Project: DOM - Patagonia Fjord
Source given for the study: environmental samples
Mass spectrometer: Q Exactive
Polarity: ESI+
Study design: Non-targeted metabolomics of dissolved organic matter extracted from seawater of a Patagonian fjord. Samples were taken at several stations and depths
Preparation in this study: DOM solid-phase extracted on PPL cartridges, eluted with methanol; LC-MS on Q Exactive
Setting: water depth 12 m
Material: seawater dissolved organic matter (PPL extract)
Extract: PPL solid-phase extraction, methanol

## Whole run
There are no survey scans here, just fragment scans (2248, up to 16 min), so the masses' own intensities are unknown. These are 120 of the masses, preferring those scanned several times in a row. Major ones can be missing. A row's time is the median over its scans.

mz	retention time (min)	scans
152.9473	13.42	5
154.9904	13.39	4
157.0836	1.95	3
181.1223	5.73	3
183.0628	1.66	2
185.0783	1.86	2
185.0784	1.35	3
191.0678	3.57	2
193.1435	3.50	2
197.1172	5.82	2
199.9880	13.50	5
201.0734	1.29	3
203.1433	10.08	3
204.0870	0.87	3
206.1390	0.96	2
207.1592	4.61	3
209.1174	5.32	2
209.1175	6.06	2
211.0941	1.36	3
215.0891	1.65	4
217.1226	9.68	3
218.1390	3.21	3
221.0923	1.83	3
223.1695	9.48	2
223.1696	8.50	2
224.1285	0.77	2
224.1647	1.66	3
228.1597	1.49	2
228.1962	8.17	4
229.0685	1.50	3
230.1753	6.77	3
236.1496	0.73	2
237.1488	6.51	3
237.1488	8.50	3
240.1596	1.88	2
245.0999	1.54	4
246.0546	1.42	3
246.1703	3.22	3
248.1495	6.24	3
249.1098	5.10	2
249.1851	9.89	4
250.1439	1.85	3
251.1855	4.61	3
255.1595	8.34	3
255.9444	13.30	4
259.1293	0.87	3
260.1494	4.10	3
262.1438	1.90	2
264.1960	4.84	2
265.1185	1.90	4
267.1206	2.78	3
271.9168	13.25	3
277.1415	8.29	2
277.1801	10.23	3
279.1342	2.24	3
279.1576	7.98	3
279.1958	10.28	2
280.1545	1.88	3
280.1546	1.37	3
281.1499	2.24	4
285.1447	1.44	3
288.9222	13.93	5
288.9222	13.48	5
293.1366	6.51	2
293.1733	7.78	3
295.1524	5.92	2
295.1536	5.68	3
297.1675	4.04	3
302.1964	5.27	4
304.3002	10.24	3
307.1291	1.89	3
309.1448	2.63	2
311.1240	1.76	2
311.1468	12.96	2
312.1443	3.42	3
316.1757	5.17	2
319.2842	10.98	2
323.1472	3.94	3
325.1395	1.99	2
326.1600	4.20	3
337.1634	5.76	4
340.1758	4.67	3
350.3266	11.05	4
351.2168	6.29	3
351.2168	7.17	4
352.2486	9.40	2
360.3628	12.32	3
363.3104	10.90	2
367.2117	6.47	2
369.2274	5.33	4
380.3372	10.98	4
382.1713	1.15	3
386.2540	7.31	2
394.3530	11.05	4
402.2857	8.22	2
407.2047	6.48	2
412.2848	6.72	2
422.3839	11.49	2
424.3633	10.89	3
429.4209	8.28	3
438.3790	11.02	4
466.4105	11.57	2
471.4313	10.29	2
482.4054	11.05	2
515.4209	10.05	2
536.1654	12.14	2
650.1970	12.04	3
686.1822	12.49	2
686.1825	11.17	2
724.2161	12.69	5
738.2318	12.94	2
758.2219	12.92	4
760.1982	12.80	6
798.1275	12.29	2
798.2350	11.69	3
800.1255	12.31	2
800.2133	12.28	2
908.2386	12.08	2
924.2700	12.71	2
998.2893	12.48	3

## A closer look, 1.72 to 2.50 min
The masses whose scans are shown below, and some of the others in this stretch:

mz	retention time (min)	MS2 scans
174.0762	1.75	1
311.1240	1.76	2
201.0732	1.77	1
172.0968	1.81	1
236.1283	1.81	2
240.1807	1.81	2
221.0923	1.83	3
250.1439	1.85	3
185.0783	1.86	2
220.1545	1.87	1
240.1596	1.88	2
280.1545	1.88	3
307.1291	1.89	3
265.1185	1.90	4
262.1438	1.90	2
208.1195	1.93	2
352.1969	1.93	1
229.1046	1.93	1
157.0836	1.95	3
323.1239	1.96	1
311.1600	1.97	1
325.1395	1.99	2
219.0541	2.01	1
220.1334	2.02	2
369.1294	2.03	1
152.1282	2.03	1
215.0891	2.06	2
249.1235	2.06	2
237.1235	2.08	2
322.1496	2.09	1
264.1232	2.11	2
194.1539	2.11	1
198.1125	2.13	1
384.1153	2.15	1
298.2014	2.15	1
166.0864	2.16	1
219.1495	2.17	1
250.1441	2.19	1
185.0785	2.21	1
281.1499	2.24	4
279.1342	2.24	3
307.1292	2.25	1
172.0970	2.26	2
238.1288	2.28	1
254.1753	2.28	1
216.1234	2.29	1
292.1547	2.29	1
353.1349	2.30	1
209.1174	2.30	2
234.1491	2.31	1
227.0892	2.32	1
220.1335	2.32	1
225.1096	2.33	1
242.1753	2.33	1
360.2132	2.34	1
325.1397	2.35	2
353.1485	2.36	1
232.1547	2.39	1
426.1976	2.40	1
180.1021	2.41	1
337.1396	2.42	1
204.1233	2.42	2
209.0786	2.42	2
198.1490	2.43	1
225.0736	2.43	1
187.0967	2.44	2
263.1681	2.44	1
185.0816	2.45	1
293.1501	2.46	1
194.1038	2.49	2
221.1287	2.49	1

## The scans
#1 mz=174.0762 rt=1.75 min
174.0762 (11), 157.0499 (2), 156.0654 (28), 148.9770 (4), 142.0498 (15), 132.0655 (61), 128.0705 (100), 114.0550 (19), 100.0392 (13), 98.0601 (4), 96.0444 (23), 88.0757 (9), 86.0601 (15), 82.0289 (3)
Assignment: Likely formula C7H11NO4 ([M+H]+, ion C7H12NO4+). Confidence 1.00.
Peak assignments: 174.0762 = precursor; 156.0654 = C7H10NO3+ (loss of H2O); 142.0498 = C6H8NO3+ (loss of CH4O); 132.0655 = C5H10NO3+ (loss of C2H2O); 128.0705 = C6H10NO2+ (loss of CH2O2); 114.0550 = C5H8NO2+ (loss of C2H4O2); 100.0392 = C4H6NO2+ (loss of C3H6O2); 98.0601 = C5H8NO+ (loss of C2H4O3); 96.0444 = C5H6NO+ (loss of C2H6O3); 88.0757 = C4H10NO+ (loss of C3H2O3); 86.0601 = C4H8NO+ (loss of C3H4O3)

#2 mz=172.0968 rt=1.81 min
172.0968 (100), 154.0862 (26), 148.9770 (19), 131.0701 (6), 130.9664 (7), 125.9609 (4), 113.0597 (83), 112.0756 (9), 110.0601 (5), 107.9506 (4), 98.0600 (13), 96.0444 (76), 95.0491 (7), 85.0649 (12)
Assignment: Ion formula C8H14NO3+; adduct and structure open. Confidence 0.99.
Peak assignments: 172.0968 = precursor; 154.0862 = C8H12NO2+ (loss of H2O); 131.0701 = C6H11O3+ (loss of C2H3N); 113.0597 = C6H9O2+ (loss of C2H5NO); 112.0756 = C6H10NO+ (loss of C2H4O2); 110.0601 = C6H8NO+ (loss of C2H6O2); 98.0600 = C5H8NO+ (loss of C3H6O2); 96.0444 = C5H6NO+ (loss of C3H8O2); 95.0491 = C6H7O+ (loss of C2H7NO2); 85.0649 = C5H9O+ (loss of C3H5NO2)

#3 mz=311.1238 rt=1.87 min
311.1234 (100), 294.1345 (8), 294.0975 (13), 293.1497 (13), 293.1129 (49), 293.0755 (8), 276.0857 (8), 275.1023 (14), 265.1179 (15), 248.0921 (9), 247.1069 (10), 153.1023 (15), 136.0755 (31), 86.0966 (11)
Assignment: Ion formula C14H19N2O6+; adduct and structure open. Confidence 1.00.
Peak assignments: 311.1234 = precursor; 294.0975 = C14H16NO6+ (loss of NH3); 293.1129 = C14H17N2O5+ (loss of H2O); 276.0857 = C14H14NO5+ (loss of H2O + NH3); 275.1023 = C14H15N2O4+ (loss of 2 H2O); 265.1179 = C13H17N2O4+ (loss of CH2O2); 248.0921 = C13H14NO4+ (loss of CH5NO2); 247.1069 = C13H15N2O3+ (loss of CH2O2 + H2O); 153.1023 = C8H13N2O+; 136.0755 = C8H10NO+; 86.0966 = C5H12N+

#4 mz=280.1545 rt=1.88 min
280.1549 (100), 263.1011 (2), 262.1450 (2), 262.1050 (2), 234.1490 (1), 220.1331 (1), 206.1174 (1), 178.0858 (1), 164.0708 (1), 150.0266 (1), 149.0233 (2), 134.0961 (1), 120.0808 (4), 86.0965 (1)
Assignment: Ion formula C15H22NO4+; adduct and structure open. Confidence 0.99.
Peak assignments: 280.1549 = precursor; 234.1490 = C14H20NO2+ (loss of CH2O2); 220.1331 = C13H18NO2+ (loss of C2H4O2); 206.1174 = C12H16NO2+ (loss of C3H6O2); 178.0858 = C10H12NO2+; 164.0708 = C9H10NO2+; 149.0233 = C8H5O3+; 134.0961 = C9H12N+; 120.0808 = C8H10N+; 86.0965 = C5H12N+

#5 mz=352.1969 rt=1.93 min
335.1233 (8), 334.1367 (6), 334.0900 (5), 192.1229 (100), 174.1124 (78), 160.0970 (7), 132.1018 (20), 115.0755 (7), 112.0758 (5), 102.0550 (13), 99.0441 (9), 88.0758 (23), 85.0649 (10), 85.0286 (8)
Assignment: Ion formula C15H30NO8+; adduct and structure open. Confidence 0.99.
Peak assignments: 192.1229 = C8H18NO4+; 174.1124 = C8H16NO3+; 160.0970 = C7H14NO3+; 132.1018 = C6H14NO2+; 115.0755 = C6H11O2+; 112.0758 = C6H10NO+; 102.0550 = C4H8NO2+; 99.0441 = C5H7O2+; 88.0758 = C4H10NO+; 85.0649 = C5H9O+; 85.0286 = C4H5O2+

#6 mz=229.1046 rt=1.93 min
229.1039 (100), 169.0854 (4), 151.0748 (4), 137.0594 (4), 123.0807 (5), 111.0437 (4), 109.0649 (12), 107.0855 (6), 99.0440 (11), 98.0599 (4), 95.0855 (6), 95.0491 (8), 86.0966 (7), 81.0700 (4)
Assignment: Small ions: 98.0599 C5H8NO+, 86.0966 C5H12N+. Commonly read as 86.0966 (leucine or isoleucine immonium), though other structures fit. Formula: undetermined. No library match.

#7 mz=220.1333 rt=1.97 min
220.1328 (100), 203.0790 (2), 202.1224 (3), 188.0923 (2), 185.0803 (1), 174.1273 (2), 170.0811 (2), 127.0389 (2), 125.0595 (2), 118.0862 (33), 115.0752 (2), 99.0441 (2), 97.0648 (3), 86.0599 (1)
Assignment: Ion formula C13H18NO2+; adduct and structure open. Confidence 0.93.
Peak assignments: 220.1328 = precursor; 202.1224 = C13H16NO+ (loss of H2O); 174.1273 = C12H16N+ (loss of CH2O2); 125.0595 = C7H9O2+ (loss of C6H9N); 118.0862 = C5H12NO2+; 115.0752 = C6H11O2+; 99.0441 = C5H7O2+; 97.0648 = C6H9O+; 86.0599 = C4H8NO+

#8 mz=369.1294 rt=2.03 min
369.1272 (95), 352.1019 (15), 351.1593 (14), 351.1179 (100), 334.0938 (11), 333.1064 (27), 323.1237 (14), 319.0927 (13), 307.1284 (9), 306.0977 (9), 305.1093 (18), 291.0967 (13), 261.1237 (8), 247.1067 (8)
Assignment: Ion formula C16H21N2O8+; adduct and structure open. Confidence 0.94.
Peak assignments: 369.1272 = precursor; 352.1019 = C16H18NO8+ (loss of NH3); 351.1179 = C16H19N2O7+ (loss of H2O); 323.1237 = C15H19N2O6+ (loss of CH2O2); 319.0927 = C15H15N2O6+; 307.1284 = C15H19N2O5+ (loss of CH2O3); 306.0977 = C15H16NO6+ (loss of CH5NO2); 291.0967 = C14H15N2O5+ (loss of C2H6O3); 261.1237 = C14H17N2O3+

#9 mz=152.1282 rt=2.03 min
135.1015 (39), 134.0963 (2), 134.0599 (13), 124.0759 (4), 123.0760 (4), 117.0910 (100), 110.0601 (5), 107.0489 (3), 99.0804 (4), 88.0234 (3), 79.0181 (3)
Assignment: Likely formula C6H14O3 ([M+NH4]+, ion C6H18NO3+). Confidence 0.97.
Peak assignments: 135.1015 = C6H15O3+ (loss of NH3); 117.0910 = C6H13O2+ (loss of H2O + NH3); 99.0804 = C6H11O+ (loss of 2 H2O + NH3)
Structure candidates for C6H14O3 [M+NH4]+, most likely first: 0.25 Trimethylolpropane, CCC(CO)(CO)CO; 0.13 1,1'-oxydi-2-propanol, CC(O)COCC(C)O; 0.03 3-(3-hydroxypropoxy)propan-1-ol, OCCCOCCCO; 0.59 something else

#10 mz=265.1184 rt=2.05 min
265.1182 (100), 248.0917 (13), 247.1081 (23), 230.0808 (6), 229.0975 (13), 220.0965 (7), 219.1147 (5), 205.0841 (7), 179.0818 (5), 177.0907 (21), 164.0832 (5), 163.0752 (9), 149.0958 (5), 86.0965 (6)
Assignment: Ion formula C13H17N2O4+; adduct and structure open. Confidence 0.98.
Peak assignments: 265.1182 = precursor; 248.0917 = C13H14NO4+ (loss of NH3); 247.1081 = C13H15N2O3+ (loss of H2O); 230.0808 = C13H12NO3+ (loss of H2O + NH3); 229.0975 = C13H13N2O2+ (loss of 2 H2O); 220.0965 = C12H14NO3+ (loss of CH3NO); 179.0818 = C9H11N2O2+ (loss of C4H6O2); 177.0907 = C11H13O2+ (loss of C2H4N2O2); 164.0832 = C10H12O2+•; 163.0752 = C10H11O2+; 149.0958 = C10H13O+; 86.0965 = C5H12N+
Structure candidates for C13H16N2O4 [M+H]+, most likely first: 0.06 COc1ccc(C2=NNC(=O)CC2CO)cc1OC; 0.04 N=C(CC1CC(=O)NC(=O)C1)C1=C(O)CCCC1=O; 0.03 Phenylacetylglutamine, NC(=O)CCC(NC(=O)Cc1ccccc1)C(=O)O; 0.87 something else

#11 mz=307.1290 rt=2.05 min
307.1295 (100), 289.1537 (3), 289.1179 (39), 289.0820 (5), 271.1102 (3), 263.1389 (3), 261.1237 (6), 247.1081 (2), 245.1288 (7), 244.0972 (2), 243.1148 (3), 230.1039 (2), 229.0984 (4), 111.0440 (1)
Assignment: Ion formula C15H19N2O5+; adduct and structure open. Confidence 1.00.
Peak assignments: 307.1295 = precursor; 289.1179 = C15H17N2O4+ (loss of H2O); 263.1389 = C14H19N2O3+ (loss of CO2); 261.1237 = C14H17N2O3+ (loss of CH2O2); 247.1081 = C13H15N2O3+ (loss of C2H4O2); 245.1288 = C14H17N2O2+ (loss of CH2O3)

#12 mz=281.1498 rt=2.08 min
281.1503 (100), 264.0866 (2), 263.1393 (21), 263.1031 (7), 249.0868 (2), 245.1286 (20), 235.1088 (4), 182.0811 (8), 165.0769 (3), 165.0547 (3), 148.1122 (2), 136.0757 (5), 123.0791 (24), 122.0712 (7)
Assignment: Ion formula C14H21N2O4+; adduct and structure open. Confidence 1.00.
Peak assignments: 281.1503 = precursor; 263.1393 = C14H19N2O3+ (loss of H2O); 245.1286 = C14H17N2O2+ (loss of 2 H2O); 182.0811 = C9H12NO3+ (loss of C5H9NO); 165.0547 = C9H9O3+; 148.1122 = C10H14N+; 136.0757 = C8H10NO+

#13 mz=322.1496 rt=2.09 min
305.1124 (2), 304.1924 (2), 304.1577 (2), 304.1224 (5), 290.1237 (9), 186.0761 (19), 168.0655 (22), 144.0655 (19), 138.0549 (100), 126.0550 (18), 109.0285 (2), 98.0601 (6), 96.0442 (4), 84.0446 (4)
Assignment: Likely formula C13H23NO8 ([M+H]+, ion C13H24NO8+). Confidence 0.99.
Peak assignments: 290.1237 = C12H20NO7+ (loss of CH4O); 186.0761 = C8H12NO4+; 168.0655 = C8H10NO3+; 144.0655 = C6H10NO3+; 138.0549 = C7H8NO2+; 126.0550 = C6H8NO2+; 98.0601 = C5H8NO+; 84.0446 = C4H6NO+

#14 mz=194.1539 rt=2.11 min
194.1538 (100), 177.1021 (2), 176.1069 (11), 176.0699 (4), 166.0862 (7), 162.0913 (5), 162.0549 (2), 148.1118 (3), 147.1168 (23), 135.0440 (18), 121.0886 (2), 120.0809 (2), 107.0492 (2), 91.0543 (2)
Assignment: Likely formula C12H19NO ([M+H]+, ion C12H20NO+).

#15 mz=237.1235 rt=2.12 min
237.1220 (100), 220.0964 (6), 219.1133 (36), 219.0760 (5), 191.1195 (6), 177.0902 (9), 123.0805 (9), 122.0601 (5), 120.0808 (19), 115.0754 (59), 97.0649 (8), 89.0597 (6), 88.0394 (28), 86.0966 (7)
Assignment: Ion formula C12H17N2O3+; adduct and structure open. Confidence 0.94.
Peak assignments: 237.1220 = precursor; 220.0964 = C12H14NO3+ (loss of NH3); 219.1133 = C12H15N2O2+ (loss of H2O); 177.0902 = C11H13O2+ (loss of CH4N2O); 122.0601 = C7H8NO+; 120.0808 = C8H10N+; 115.0754 = C6H11O2+; 97.0649 = C6H9O+; 88.0394 = C3H6NO2+; 86.0966 = C5H12N+

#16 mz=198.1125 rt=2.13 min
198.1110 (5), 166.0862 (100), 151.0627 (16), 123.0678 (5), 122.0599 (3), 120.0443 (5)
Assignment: Likely formula C10H15NO3 ([M+H]+, ion C10H16NO3+). Confidence 0.98.
Peak assignments: 198.1110 = precursor; 166.0862 = C9H12NO2+ (loss of CH4O); 151.0627 = C8H9NO2+•; 120.0443 = C7H6NO+

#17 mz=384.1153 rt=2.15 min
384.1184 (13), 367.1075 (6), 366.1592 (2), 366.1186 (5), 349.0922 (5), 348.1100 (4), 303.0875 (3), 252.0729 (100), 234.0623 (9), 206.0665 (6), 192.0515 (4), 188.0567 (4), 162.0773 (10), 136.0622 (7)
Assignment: Tentative: S-N6-succinyladenosine (C14H17N5O8, [M+H]+), C(=O)(O)CC(Nc1ncnc2c1ncn2C1OC(CO)C(O)C1O)C(=O)O, or a close isomer.
Peak assignments: 384.1184 = precursor; 252.0729 = C9H10N5O4+; 234.0623 = C9H8N5O3+; 192.0515 = C7H6N5O2+; 188.0567 = C8H6N5O+; 162.0773 = C7H8N5+; 136.0622 = C5H6N5+

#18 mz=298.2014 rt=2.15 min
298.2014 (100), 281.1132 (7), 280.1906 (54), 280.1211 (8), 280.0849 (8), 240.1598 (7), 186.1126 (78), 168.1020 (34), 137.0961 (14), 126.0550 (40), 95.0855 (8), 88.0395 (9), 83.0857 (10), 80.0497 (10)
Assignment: Ion formula C16H28NO4+; adduct and structure open. Confidence 1.00.
Peak assignments: 298.2014 = precursor; 280.1906 = C16H26NO3+ (loss of H2O); 240.1598 = C13H22NO3+ (loss of C3H6O); 186.1126 = C9H16NO3+; 168.1020 = C9H14NO2+; 137.0961 = C9H13O+; 126.0550 = C6H8NO2+; 95.0855 = C7H11+; 88.0395 = C3H6NO2+; 83.0857 = C6H11+; 80.0497 = C5H6N+

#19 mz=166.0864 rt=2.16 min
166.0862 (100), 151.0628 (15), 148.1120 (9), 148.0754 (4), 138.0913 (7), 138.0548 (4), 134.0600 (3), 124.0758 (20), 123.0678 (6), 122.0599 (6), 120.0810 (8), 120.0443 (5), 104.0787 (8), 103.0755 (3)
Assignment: Ion formula C9H12NO2+; adduct and structure open. Confidence 1.00.
Peak assignments: 166.0862 = precursor; 151.0628 = C8H9NO2+•; 148.0754 = C9H10NO+ (loss of H2O); 138.0913 = C8H12NO+ (loss of CO); 138.0548 = C7H8NO2+ (loss of C2H4); 134.0600 = C8H8NO+ (loss of CH4O); 124.0758 = C7H10NO+ (loss of C2H2O); 122.0599 = C7H8NO+ (loss of C2H4O); 120.0810 = C8H10N+ (loss of CH2O2); 120.0443 = C7H6NO+ (loss of C2H6O)

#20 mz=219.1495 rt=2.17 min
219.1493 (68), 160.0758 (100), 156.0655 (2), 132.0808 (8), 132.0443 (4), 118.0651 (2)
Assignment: Likely formula C13H18N2O ([M+H]+, ion C13H19N2O+). Confidence 0.70.
Peak assignments: 219.1493 = precursor; 160.0758 = C10H10NO+ (loss of C3H9N); 132.0808 = C9H10N+ (loss of C4H9NO); 132.0443 = C8H6NO+ (loss of C5H13N)
Structure candidates, most likely first: 0.18 Cinobufotenine, C[N+](C)(C)CCc1c[nH]c2ccc(O)cc12 as [M]+; 0.03 N-despropyl ropinirole, CCCNCCc1cccc2c1CC(=O)N2 as [M+H]+; 0.79 something else

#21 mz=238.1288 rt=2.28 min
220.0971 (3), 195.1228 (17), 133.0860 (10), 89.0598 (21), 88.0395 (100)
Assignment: Ion formula C9H20NO6+; adduct and structure open. Confidence 1.00. Class: Carboxylic acids and derivatives.
Peak assignments: 195.1228 = C8H19O5+ (loss of HNCO); 133.0860 = C6H13O3+; 89.0598 = C4H9O2+; 88.0395 = C3H6NO2+

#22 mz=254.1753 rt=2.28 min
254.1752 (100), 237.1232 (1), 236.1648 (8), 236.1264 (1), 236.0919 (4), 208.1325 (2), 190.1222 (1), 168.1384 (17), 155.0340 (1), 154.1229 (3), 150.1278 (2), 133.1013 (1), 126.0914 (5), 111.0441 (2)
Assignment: Tentative composition C14H24NO3+. Confidence 0.89.
Peak assignments: 254.1752 = precursor; 236.1648 = C14H22NO2+ (loss of H2O); 208.1325 = C12H18NO2+ (loss of C2H6O); 190.1222 = C12H16NO+; 168.1384 = C10H18NO+ (loss of C4H6O2); 154.1229 = C9H16NO+; 150.1278 = C10H16N+; 133.1013 = C10H13+; 126.0914 = C7H12NO+; 111.0441 = C6H7O2+

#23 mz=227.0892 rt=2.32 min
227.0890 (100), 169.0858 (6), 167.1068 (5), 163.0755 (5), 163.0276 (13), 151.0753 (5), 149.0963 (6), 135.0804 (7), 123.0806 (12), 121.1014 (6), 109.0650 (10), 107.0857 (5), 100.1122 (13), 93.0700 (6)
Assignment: Formula: undetermined. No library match.

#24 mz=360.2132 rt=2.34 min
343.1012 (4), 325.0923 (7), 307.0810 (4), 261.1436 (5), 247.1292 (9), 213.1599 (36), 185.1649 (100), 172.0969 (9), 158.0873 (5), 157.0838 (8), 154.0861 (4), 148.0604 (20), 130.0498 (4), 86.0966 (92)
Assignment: Likely formula C16H29N3O6 ([M+H]+, ion C16H30N3O6+). Confidence 0.97.
Peak assignments: 261.1436 = C11H21N2O5+ (loss of C5H9NO); 247.1292 = C10H19N2O5+; 213.1599 = C11H21N2O2+; 185.1649 = C10H21N2O+; 172.0969 = C8H14NO3+; 154.0861 = C8H12NO2+; 148.0604 = C5H10NO4+; 130.0498 = C5H8NO3+; 86.0966 = C5H12N+
Structure candidates for C16H29N3O6 [M+H]+, most likely first: 0.18 Leu-Val-Glu, CC(C)CC(N)C(=O)NC(C(=O)NC(CCC(=O)O)C(=O)O)C(C)C; 0.09 Ile-Val-Glu, CCC(C)C(N)C(=O)NC(C(=O)NC(CCC(=O)O)C(=O)O)C(C)C; 0.04 Val-Leu-Glu, CC(C)CC(NC(=O)C(N)C(C)C)C(=O)NC(CCC(=O)O)C(=O)O; 0.69 something else

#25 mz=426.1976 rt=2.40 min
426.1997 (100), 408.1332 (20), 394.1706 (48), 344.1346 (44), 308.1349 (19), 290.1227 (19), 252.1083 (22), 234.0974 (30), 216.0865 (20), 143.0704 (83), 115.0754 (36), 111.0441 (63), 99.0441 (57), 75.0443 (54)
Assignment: Losses from the precursor: CH4O to 394.1706. Tentative formulas, best first: C17H32NO11+, score 0.84. Under C17H32NO11+: fragments: 394.1706 C16H28NO10+, 344.1346 C15H22NO8+, 308.1349 C12H22NO8+, 290.1227 C12H20NO7+, 252.1083 C9H18NO7+, 234.0974 C9H16NO6+, 216.0865 C9H14NO5+, 143.0704 C7H11O3+, 115.0754 C6H11O2+, 111.0441 C6H7O2+, 99.0441 C5H7O2+, 75.0443 C3H7O2+. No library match.

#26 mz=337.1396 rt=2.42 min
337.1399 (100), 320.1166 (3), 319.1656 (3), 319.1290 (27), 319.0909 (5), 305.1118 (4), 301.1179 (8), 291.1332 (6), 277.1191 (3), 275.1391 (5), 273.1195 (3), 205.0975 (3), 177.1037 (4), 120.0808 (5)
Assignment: Ion formula C16H21N2O6+; adduct and structure open. Confidence 0.99.
Peak assignments: 337.1399 = precursor; 319.1290 = C16H19N2O5+ (loss of H2O); 301.1179 = C16H17N2O4+ (loss of 2 H2O); 291.1332 = C15H19N2O4+ (loss of CH2O2); 277.1191 = C14H17N2O4+ (loss of C2H4O2); 275.1391 = C15H19N2O3+ (loss of CH2O3); 205.0975 = C11H13N2O2+; 120.0808 = C8H10N+

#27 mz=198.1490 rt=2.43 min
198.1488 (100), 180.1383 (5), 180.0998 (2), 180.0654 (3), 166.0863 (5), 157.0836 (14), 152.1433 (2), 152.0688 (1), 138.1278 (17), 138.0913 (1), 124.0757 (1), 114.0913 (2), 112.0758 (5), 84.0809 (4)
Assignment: Ion formula C11H20NO2+; adduct and structure open. Confidence 0.96.
Peak assignments: 198.1488 = precursor; 180.1383 = C11H18NO+ (loss of H2O); 152.1433 = C10H18N+ (loss of CH2O2); 138.1278 = C9H16N+ (loss of C2H4O2); 138.0913 = C8H12NO+ (loss of C3H8O); 124.0757 = C7H10NO+ (loss of C4H10O); 114.0913 = C6H12NO+ (loss of C5H8O); 112.0758 = C6H10NO+ (loss of C5H10O); 84.0809 = C5H10N+
Structure candidates for C11H19NO2 [M+H]+, most likely first: 0.12 O=C(O)CC1CCCN2CCCCC12; 0.88 something else

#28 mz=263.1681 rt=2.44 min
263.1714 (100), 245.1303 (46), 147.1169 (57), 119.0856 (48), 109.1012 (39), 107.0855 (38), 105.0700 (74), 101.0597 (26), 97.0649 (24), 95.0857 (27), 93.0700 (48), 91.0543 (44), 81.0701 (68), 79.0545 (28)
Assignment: Tentative formulas, best first: C13H27O3S+, score 0.53. The first would be C13H26O3S as [M+H]+. Under C13H27O3S+: assigned ions: 147.1169 C11H15+, 119.0856 C9H11+, 109.1012 C8H13+, 107.0855 C8H11+, 105.0700 C8H9+, 101.0597 C5H9O2+, 97.0649 C6H9O+, 95.0857 C7H11+, 93.0700 C7H9+, 91.0543 C7H7+, 81.0701 C6H9+, 79.0545 C6H7+. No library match.

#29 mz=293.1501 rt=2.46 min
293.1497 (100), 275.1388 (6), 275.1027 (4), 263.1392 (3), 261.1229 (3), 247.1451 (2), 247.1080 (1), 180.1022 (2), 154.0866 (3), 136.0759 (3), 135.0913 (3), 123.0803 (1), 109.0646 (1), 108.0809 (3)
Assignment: Ion formula C15H21N2O4+; adduct and structure open. Confidence 0.97.
Peak assignments: 293.1497 = precursor; 275.1388 = C15H19N2O3+ (loss of H2O); 263.1392 = C14H19N2O3+ (loss of CH2O); 261.1229 = C14H17N2O3+ (loss of CH4O); 247.1080 = C13H15N2O3+ (loss of C2H6O); 180.1022 = C10H14NO2+; 154.0866 = C8H12NO2+; 136.0759 = C8H10NO+; 135.0913 = C8H11N2+; 109.0646 = C7H9O+; 108.0809 = C7H10N+

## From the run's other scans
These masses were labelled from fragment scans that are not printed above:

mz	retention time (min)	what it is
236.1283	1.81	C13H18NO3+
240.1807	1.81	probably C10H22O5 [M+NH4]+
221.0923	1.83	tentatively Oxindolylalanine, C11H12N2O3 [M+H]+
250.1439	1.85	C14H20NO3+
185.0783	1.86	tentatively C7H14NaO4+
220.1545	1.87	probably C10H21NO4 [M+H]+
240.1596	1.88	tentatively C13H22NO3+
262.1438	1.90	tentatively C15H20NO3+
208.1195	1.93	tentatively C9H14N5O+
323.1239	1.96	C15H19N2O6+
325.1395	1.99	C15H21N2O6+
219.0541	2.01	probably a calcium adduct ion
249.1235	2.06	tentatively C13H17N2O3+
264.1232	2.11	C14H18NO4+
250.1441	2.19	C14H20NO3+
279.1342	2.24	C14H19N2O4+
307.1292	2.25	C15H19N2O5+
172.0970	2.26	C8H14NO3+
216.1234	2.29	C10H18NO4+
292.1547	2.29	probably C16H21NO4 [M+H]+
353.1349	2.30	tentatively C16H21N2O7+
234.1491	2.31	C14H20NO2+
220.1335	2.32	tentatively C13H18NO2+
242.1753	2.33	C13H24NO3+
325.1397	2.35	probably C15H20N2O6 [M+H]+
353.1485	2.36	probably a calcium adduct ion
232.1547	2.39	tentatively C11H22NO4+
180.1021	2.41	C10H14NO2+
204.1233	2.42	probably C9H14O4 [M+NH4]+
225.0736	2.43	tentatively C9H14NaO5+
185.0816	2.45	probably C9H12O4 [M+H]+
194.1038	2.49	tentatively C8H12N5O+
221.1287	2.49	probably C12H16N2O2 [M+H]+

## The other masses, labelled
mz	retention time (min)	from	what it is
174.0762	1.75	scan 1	probably C7H11NO4 [M+H]+
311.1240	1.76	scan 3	C14H19N2O6+
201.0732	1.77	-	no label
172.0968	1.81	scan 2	C8H14NO3+
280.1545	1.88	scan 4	C15H22NO4+
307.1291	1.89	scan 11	C15H19N2O5+
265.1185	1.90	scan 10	C13H17N2O4+
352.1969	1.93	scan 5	C15H30NO8+
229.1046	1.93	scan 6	no label
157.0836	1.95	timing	probably [M+Na]+ of the molecule that gives 152.1282 (C6H14O3)
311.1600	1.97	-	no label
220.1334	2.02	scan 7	C13H18NO2+
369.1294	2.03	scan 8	C16H21N2O8+
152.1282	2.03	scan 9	probably C6H14O3 [M+NH4]+
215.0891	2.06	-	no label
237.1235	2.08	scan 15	C12H17N2O3+
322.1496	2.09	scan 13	probably C13H23NO8 [M+H]+
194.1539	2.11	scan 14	probably C12H19NO [M+H]+
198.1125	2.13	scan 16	probably C10H15NO3 [M+H]+
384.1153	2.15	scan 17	tentatively S-N6-succinyladenosine or an isomer, C14H17N5O8 [M+H]+
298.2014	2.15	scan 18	C16H28NO4+
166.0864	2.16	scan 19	C9H12NO2+
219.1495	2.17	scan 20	probably C13H18N2O [M+H]+
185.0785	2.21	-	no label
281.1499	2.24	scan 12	C14H21N2O4+
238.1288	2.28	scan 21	C9H20NO6+
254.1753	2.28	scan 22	tentatively C14H24NO3+
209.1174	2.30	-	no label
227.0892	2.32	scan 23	no label
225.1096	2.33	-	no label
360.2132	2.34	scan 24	probably C16H29N3O6 [M+H]+
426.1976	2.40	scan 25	no label
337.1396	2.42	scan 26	C16H21N2O6+
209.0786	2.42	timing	probably [M+Na]+ of the molecule that gives 204.1233 (C9H14O4)
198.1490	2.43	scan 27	C11H20NO2+
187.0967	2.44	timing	probably [M+H]+ of the molecule that gives 204.1233 (C9H14O4)
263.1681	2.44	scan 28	no label
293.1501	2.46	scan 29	C15H21N2O4+

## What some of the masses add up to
- At 2.03 min, 2 masses probably come from one molecule, C6H14O3: 152.1282 [M+NH4]+ and 157.0836 [M+Na]+.
- At 2.42 min, 3 masses probably come from one molecule, C9H14O4: 204.1233 [M+NH4]+, 187.0967 [M+H]+ and 209.0786 [M+Na]+.